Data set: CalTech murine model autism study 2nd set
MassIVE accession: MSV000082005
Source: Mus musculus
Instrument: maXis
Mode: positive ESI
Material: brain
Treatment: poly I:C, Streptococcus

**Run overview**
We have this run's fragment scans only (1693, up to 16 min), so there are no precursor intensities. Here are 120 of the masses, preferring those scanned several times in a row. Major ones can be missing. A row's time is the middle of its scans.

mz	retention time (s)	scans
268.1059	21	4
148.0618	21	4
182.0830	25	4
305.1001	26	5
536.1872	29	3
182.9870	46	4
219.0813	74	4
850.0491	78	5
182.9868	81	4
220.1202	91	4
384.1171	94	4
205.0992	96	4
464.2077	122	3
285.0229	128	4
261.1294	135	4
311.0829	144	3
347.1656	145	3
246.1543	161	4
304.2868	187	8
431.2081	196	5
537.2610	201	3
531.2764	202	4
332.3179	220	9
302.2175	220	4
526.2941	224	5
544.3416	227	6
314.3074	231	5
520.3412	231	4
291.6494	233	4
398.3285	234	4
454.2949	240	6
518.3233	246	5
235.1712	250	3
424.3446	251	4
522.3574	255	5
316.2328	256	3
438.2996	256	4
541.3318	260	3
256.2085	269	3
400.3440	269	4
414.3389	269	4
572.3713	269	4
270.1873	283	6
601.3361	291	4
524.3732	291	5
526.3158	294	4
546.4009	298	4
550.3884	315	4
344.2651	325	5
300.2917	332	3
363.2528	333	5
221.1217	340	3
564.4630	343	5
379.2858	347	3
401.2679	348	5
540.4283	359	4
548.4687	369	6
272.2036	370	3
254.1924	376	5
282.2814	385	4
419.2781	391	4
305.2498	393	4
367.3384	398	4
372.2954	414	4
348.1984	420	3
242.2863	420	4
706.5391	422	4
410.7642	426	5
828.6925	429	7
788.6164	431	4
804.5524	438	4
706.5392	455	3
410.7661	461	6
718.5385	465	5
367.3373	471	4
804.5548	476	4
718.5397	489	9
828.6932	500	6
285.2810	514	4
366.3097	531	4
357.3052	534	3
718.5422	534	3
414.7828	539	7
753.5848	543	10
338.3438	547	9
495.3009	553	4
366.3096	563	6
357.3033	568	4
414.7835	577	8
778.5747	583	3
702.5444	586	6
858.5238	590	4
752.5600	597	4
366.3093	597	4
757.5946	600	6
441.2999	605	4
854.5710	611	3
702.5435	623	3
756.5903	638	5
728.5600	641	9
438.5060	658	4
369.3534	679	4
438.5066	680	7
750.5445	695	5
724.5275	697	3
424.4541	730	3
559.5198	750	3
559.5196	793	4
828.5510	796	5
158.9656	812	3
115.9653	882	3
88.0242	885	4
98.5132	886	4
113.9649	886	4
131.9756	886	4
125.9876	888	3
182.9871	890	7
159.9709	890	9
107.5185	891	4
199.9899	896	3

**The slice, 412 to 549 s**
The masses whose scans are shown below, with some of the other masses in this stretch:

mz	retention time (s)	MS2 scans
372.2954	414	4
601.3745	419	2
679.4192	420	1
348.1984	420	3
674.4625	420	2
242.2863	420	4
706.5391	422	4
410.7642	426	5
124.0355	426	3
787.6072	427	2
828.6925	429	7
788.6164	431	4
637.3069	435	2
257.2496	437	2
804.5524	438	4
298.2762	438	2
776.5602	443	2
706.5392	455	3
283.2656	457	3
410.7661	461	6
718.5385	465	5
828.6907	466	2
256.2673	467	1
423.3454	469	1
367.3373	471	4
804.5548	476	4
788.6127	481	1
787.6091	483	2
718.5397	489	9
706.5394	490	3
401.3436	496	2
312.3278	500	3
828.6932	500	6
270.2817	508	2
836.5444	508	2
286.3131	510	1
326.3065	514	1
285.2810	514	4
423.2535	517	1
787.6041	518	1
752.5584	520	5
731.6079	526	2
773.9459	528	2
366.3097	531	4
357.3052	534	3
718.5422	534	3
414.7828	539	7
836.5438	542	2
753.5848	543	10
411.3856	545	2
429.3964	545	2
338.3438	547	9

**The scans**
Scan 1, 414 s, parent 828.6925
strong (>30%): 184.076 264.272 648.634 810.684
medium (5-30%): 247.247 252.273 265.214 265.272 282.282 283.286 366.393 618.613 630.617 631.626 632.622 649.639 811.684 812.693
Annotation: Formula only (level 4): C48H93NO9, [M+H]+.
Assigned peaks:
- 184.076 C12H10NO+
- 247.247 C18H31+
- 252.273 C17H34N+
- 264.272 C18H34N+
- 282.282 C18H36NO+
- 631.626 C46H79+
- 648.634 C42H82NO3+ loss of C6H12O6
- 810.684 C48H92NO8+ loss of H2O

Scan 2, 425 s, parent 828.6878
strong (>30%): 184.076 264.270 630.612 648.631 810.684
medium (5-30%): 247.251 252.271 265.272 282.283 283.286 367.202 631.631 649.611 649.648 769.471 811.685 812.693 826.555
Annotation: Losses from the precursor: H2O to 810.684, C6H12O6 to 648.631. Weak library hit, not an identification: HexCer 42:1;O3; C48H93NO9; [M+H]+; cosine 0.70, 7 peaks.

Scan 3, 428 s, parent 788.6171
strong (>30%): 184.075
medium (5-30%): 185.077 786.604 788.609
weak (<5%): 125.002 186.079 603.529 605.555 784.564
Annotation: phosphatidylcholine; PC 36:1; C44H86NO8P; [M+H]+.
Assigned peaks:
- 184.075 C5H15NO4P+

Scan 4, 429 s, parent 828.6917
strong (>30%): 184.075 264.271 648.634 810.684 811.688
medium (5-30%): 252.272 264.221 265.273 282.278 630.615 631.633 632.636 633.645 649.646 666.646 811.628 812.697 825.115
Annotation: Best formula C48H94NO7P as [M+H]+; not identified further.
Assigned peaks:
- 184.075 C5H15NO4P+
- 252.272 C17H34N+
- 264.221 C13H30NO4+
- 264.271 C18H34N+
- 648.634 C42H82NO3+ loss of C6H13O4P
- 666.646 C42H84NO4+ loss of C6H11O3P
- 810.684 C48H93NO6P+ loss of H2O

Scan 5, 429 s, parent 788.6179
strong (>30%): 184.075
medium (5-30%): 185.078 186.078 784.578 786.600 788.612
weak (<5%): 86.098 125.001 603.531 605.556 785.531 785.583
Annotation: [M+H]+ of PC 36:1, C44H86NO8P (rule-based lipid annotation). Sum composition; the individual chains are not resolved.
Assigned peaks:
- 125.001 C2H6O4P+
- 184.075 C5H15NO4P+

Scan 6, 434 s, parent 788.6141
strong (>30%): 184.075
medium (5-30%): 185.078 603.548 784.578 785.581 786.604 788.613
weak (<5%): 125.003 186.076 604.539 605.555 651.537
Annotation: Ion C44H87NO8P+, likely [M+H]+ of C44H86NO8P; structure open. Likely class: Glycerophospholipids.
Assigned peaks:
- 186.076 C8H12NO4+

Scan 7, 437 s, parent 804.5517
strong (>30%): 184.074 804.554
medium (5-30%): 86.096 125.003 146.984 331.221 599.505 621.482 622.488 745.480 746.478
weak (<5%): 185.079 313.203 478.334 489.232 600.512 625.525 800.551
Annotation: Ion formula C44H80NNaO8P+; adduct and structure open. Likely class: Glycerophospholipids.
Assigned peaks:
- 86.096 C5H12N+
- 745.480 C41H71NaO8P+ loss of C3H9N
- 746.478 C40H70NNaO8P+ loss of C4H10
- 804.554 C44H80NNaO8P+ (precursor)

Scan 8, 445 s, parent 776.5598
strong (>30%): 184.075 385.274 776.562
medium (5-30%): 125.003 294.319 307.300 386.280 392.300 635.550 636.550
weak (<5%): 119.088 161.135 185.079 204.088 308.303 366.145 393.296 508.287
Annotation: Ion formula C45H79NO7P+; adduct and structure open.
Assigned peaks:
- 119.088 C9H11+
- 294.319 C20H40N+
- 307.300 C21H39O+
- 508.287 C27H43NO6P+
- 635.550 C43H71O3+ loss of C2H8NO4P
- 636.550 C39H75NO3P+ loss of C6H4O4
- 776.562 C45H79NO7P+ (precursor)

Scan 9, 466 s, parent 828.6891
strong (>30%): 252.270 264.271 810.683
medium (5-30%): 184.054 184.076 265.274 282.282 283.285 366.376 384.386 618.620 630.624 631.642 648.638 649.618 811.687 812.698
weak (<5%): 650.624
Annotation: Ion C48H94NO9+, likely [M+H]+ of C48H93NO9; structure open. Likely class: Sphingolipids.
Assigned peaks:
- 184.076 C12H10NO+
- 252.270 C17H34N+
- 264.271 C18H34N+
- 282.282 C18H36NO+
- 366.376 C24H48NO+
- 384.386 C24H50NO2+
- 618.620 C41H80NO2+
- 630.624 C42H80NO2+ loss of C6H14O7
- 631.642 C43H83O2+ loss of C5H11NO7
- 648.638 C42H82NO3+ loss of C6H12O6
- 649.618 C42H81O4+ loss of C6H13NO5
- 650.624 C45H80NO+
- 810.683 C48H92NO8+ loss of H2O
Possible structures for C48H93NO9 [M+H]+ (probability):
- 0.21 CCCCCCCCCCCCCC=CC(O)C(COC1OC(CO)C(O)C(O)C1O)NC(=O)OCCCCCCCCCCCCCCCCCCCCCCC
- 0.79 not listed

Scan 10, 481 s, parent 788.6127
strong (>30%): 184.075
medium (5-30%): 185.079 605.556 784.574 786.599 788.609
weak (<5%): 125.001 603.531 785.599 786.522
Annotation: Ion C44H87NO8P+, likely [M+H]+ of C44H86NO8P; structure open.
Assigned peaks:
- 184.075 C5H15NO4P+
- 605.556 C39H73O4+ loss of C5H14NO4P

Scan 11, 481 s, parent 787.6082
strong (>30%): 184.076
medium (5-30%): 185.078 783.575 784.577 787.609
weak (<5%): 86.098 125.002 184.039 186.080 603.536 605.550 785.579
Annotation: Ion formula probably C44H85NO8P+. What was isolated is the M+1 isotope of that ion.

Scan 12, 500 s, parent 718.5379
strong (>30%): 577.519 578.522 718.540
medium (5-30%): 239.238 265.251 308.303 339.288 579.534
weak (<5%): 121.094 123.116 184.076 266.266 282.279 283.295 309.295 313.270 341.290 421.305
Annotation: [M+H]+ of PE 34:1, C39H76NO8P (rule-based lipid annotation).
Assigned peaks:
- 239.238 C16H31O+
- 718.540 C39H77NO8P+ (precursor)

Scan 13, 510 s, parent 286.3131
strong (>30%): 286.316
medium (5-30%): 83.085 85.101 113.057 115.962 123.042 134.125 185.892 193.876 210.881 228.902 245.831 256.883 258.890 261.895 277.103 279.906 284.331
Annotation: Low-mass fragments fit 85.101 C6H13+, 83.085 C6H11+.

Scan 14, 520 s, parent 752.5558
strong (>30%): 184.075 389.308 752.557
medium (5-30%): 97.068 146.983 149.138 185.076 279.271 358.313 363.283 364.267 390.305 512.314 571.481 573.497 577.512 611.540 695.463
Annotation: Ion formula probably C43H79NO7P+.
Assigned peaks:
- 184.075 C5H15NO4P+
- 279.271 C19H35O+
- 358.313 C24H40NO+
- 389.308 C25H41O3+
- 390.305 C24H40NO3+
- 512.314 C27H47NO6P+
- 571.481 C37H63O4+ loss of C6H16NO3P
- 573.497 C37H65O4+ loss of C6H14NO3P
- 752.557 C43H79NO7P+ (precursor)

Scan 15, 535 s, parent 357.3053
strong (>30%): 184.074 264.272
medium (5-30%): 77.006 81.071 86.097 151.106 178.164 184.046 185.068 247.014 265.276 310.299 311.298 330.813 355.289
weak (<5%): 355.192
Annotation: Low-mass fragments fit 86.097 C5H12N+, 81.071 C6H9+.

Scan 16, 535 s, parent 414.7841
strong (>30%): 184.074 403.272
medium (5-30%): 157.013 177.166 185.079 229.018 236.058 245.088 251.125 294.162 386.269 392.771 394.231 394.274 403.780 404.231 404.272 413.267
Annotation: Not annotated.

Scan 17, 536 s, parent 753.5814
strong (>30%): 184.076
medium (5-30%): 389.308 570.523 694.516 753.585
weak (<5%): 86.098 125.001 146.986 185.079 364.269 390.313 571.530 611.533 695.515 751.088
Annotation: Losses from the precursor: C3H9N to 694.516. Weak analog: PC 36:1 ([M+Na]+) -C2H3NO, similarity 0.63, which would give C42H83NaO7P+.

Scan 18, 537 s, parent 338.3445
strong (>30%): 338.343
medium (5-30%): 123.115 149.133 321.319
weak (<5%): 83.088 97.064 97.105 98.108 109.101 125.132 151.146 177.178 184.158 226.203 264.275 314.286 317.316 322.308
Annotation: Ion formula probably C22H44NO+.

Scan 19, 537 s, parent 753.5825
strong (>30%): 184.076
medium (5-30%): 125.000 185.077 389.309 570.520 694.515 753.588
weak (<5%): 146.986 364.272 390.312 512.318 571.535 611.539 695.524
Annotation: Ion formula probably C41H83N2NaO6P+. Likely class: Sphingolipids.
Assigned peaks:
- 694.515 C38H74NNaO6P+ loss of C3H9N
- 753.588 C41H83N2NaO6P+ (precursor)

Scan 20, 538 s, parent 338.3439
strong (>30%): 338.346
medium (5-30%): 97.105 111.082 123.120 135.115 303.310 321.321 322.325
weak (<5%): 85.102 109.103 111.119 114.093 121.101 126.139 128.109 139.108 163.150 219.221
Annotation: Likely the lipid FA 22:1 amide (C22H43NO, [M+H]+).
Assigned peaks:
- 85.102 C6H13+
- 109.103 C8H13+
- 111.082 C7H11O+
- 111.119 C8H15+
- 114.093 C6H12NO+
- 121.101 C9H13+
- 128.109 C7H14NO+
- 163.150 C12H19+
- 303.310 C22H39+ loss of H2O + NH3
- 321.321 C22H41O+ loss of NH3
- 338.346 C22H44NO+ (precursor)

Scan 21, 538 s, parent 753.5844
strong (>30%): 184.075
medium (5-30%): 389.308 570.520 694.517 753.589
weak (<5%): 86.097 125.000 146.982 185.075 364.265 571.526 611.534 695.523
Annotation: Ion formula probably C41H83N2NaO6P+. This scan alone may not settle the call.
Assigned peaks:
- 694.517 C38H74NNaO6P+ loss of C3H9N
- 753.589 C41H83N2NaO6P+ (precursor)

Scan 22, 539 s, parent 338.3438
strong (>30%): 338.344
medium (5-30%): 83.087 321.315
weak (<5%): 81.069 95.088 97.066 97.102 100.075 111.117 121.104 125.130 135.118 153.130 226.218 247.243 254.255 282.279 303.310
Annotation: Tentatively the lipid FA 22:1 amide (C22H43NO, [M+H]+).
Assigned peaks:
- 81.069 C6H9+
- 83.087 C6H11+
- 97.066 C6H9O+
- 97.102 C7H13+
- 100.075 C5H10NO+
- 111.117 C8H15+
- 135.118 C10H15+
- 153.130 C10H17O+ loss of C12H27N
- 226.218 C14H28NO+ loss of C8H16
- 282.279 C18H36NO+ loss of C4H8
- 303.310 C22H39+ loss of H2O + NH3
- 321.315 C22H41O+ loss of NH3
- 338.344 C22H44NO+ (precursor)

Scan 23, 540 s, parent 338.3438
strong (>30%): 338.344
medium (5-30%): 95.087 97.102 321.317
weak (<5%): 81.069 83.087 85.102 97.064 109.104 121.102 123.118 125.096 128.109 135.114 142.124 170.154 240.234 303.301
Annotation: [M+H]+ of C22H43NO. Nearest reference: FA 22:1 amide; the fit is partial. Class: fatty acid amide.
Assigned peaks:
- 81.069 C6H9+
- 83.087 C6H11+
- 85.102 C6H13+
- 95.087 C7H11+
- 97.064 C6H9O+
- 97.102 C7H13+
- 109.104 C8H13+
- 121.102 C9H13+
- 123.118 C9H15+
- 125.096 C8H13O+
- 128.109 C7H14NO+
- 142.124 C8H16NO+ loss of C14H28
- 170.154 C10H20NO+ loss of C12H24
- 240.234 C15H30NO+ loss of C7H14
- 321.317 C22H41O+ loss of NH3
- 338.344 C22H44NO+ (precursor)

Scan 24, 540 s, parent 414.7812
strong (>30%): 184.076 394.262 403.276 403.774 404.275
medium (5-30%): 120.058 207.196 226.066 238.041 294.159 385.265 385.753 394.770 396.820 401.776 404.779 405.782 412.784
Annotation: Unassigned.

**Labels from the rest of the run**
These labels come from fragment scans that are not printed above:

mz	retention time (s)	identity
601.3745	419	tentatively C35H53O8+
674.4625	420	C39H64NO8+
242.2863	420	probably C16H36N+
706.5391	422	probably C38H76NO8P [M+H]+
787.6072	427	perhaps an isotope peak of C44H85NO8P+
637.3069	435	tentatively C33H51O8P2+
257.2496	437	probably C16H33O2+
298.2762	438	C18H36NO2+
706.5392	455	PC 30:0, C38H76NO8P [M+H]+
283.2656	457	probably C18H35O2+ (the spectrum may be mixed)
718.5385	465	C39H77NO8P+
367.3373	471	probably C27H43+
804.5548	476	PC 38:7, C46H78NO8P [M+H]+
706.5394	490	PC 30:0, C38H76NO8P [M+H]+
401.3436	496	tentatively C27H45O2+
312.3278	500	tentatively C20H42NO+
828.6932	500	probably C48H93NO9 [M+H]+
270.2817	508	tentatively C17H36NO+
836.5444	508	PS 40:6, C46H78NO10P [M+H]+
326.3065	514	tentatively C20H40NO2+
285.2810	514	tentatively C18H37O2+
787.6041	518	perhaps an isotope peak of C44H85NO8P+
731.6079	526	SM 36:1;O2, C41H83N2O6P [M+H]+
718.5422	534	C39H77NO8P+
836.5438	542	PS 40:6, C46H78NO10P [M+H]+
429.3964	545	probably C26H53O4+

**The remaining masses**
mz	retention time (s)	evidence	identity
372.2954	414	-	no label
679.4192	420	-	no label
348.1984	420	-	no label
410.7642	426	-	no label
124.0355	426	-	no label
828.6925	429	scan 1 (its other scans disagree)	probably C48H93NO9 [M+H]+
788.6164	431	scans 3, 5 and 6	PC 36:1, C44H86NO8P [M+H]+
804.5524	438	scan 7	C44H80NNaO8P+
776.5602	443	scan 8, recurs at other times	C45H79NO7P+ (perhaps background, or a peak's tail)
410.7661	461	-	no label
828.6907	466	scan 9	probably C48H93NO9 [M+H]+
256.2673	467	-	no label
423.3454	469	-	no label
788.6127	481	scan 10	probably C44H86NO8P [M+H]+
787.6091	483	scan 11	perhaps an isotope peak of C44H85NO8P+
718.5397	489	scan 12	PE 34:1, C39H76NO8P [M+H]+
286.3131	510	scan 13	no label
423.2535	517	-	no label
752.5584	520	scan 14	tentatively C43H79NO7P+
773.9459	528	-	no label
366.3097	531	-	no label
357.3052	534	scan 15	no label
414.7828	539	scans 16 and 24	no label
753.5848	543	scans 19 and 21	tentatively C41H83N2NaO6P+
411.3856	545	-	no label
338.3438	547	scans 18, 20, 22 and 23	likely FA 22:1 amide, C22H43NO [M+H]+, usually a lab contaminant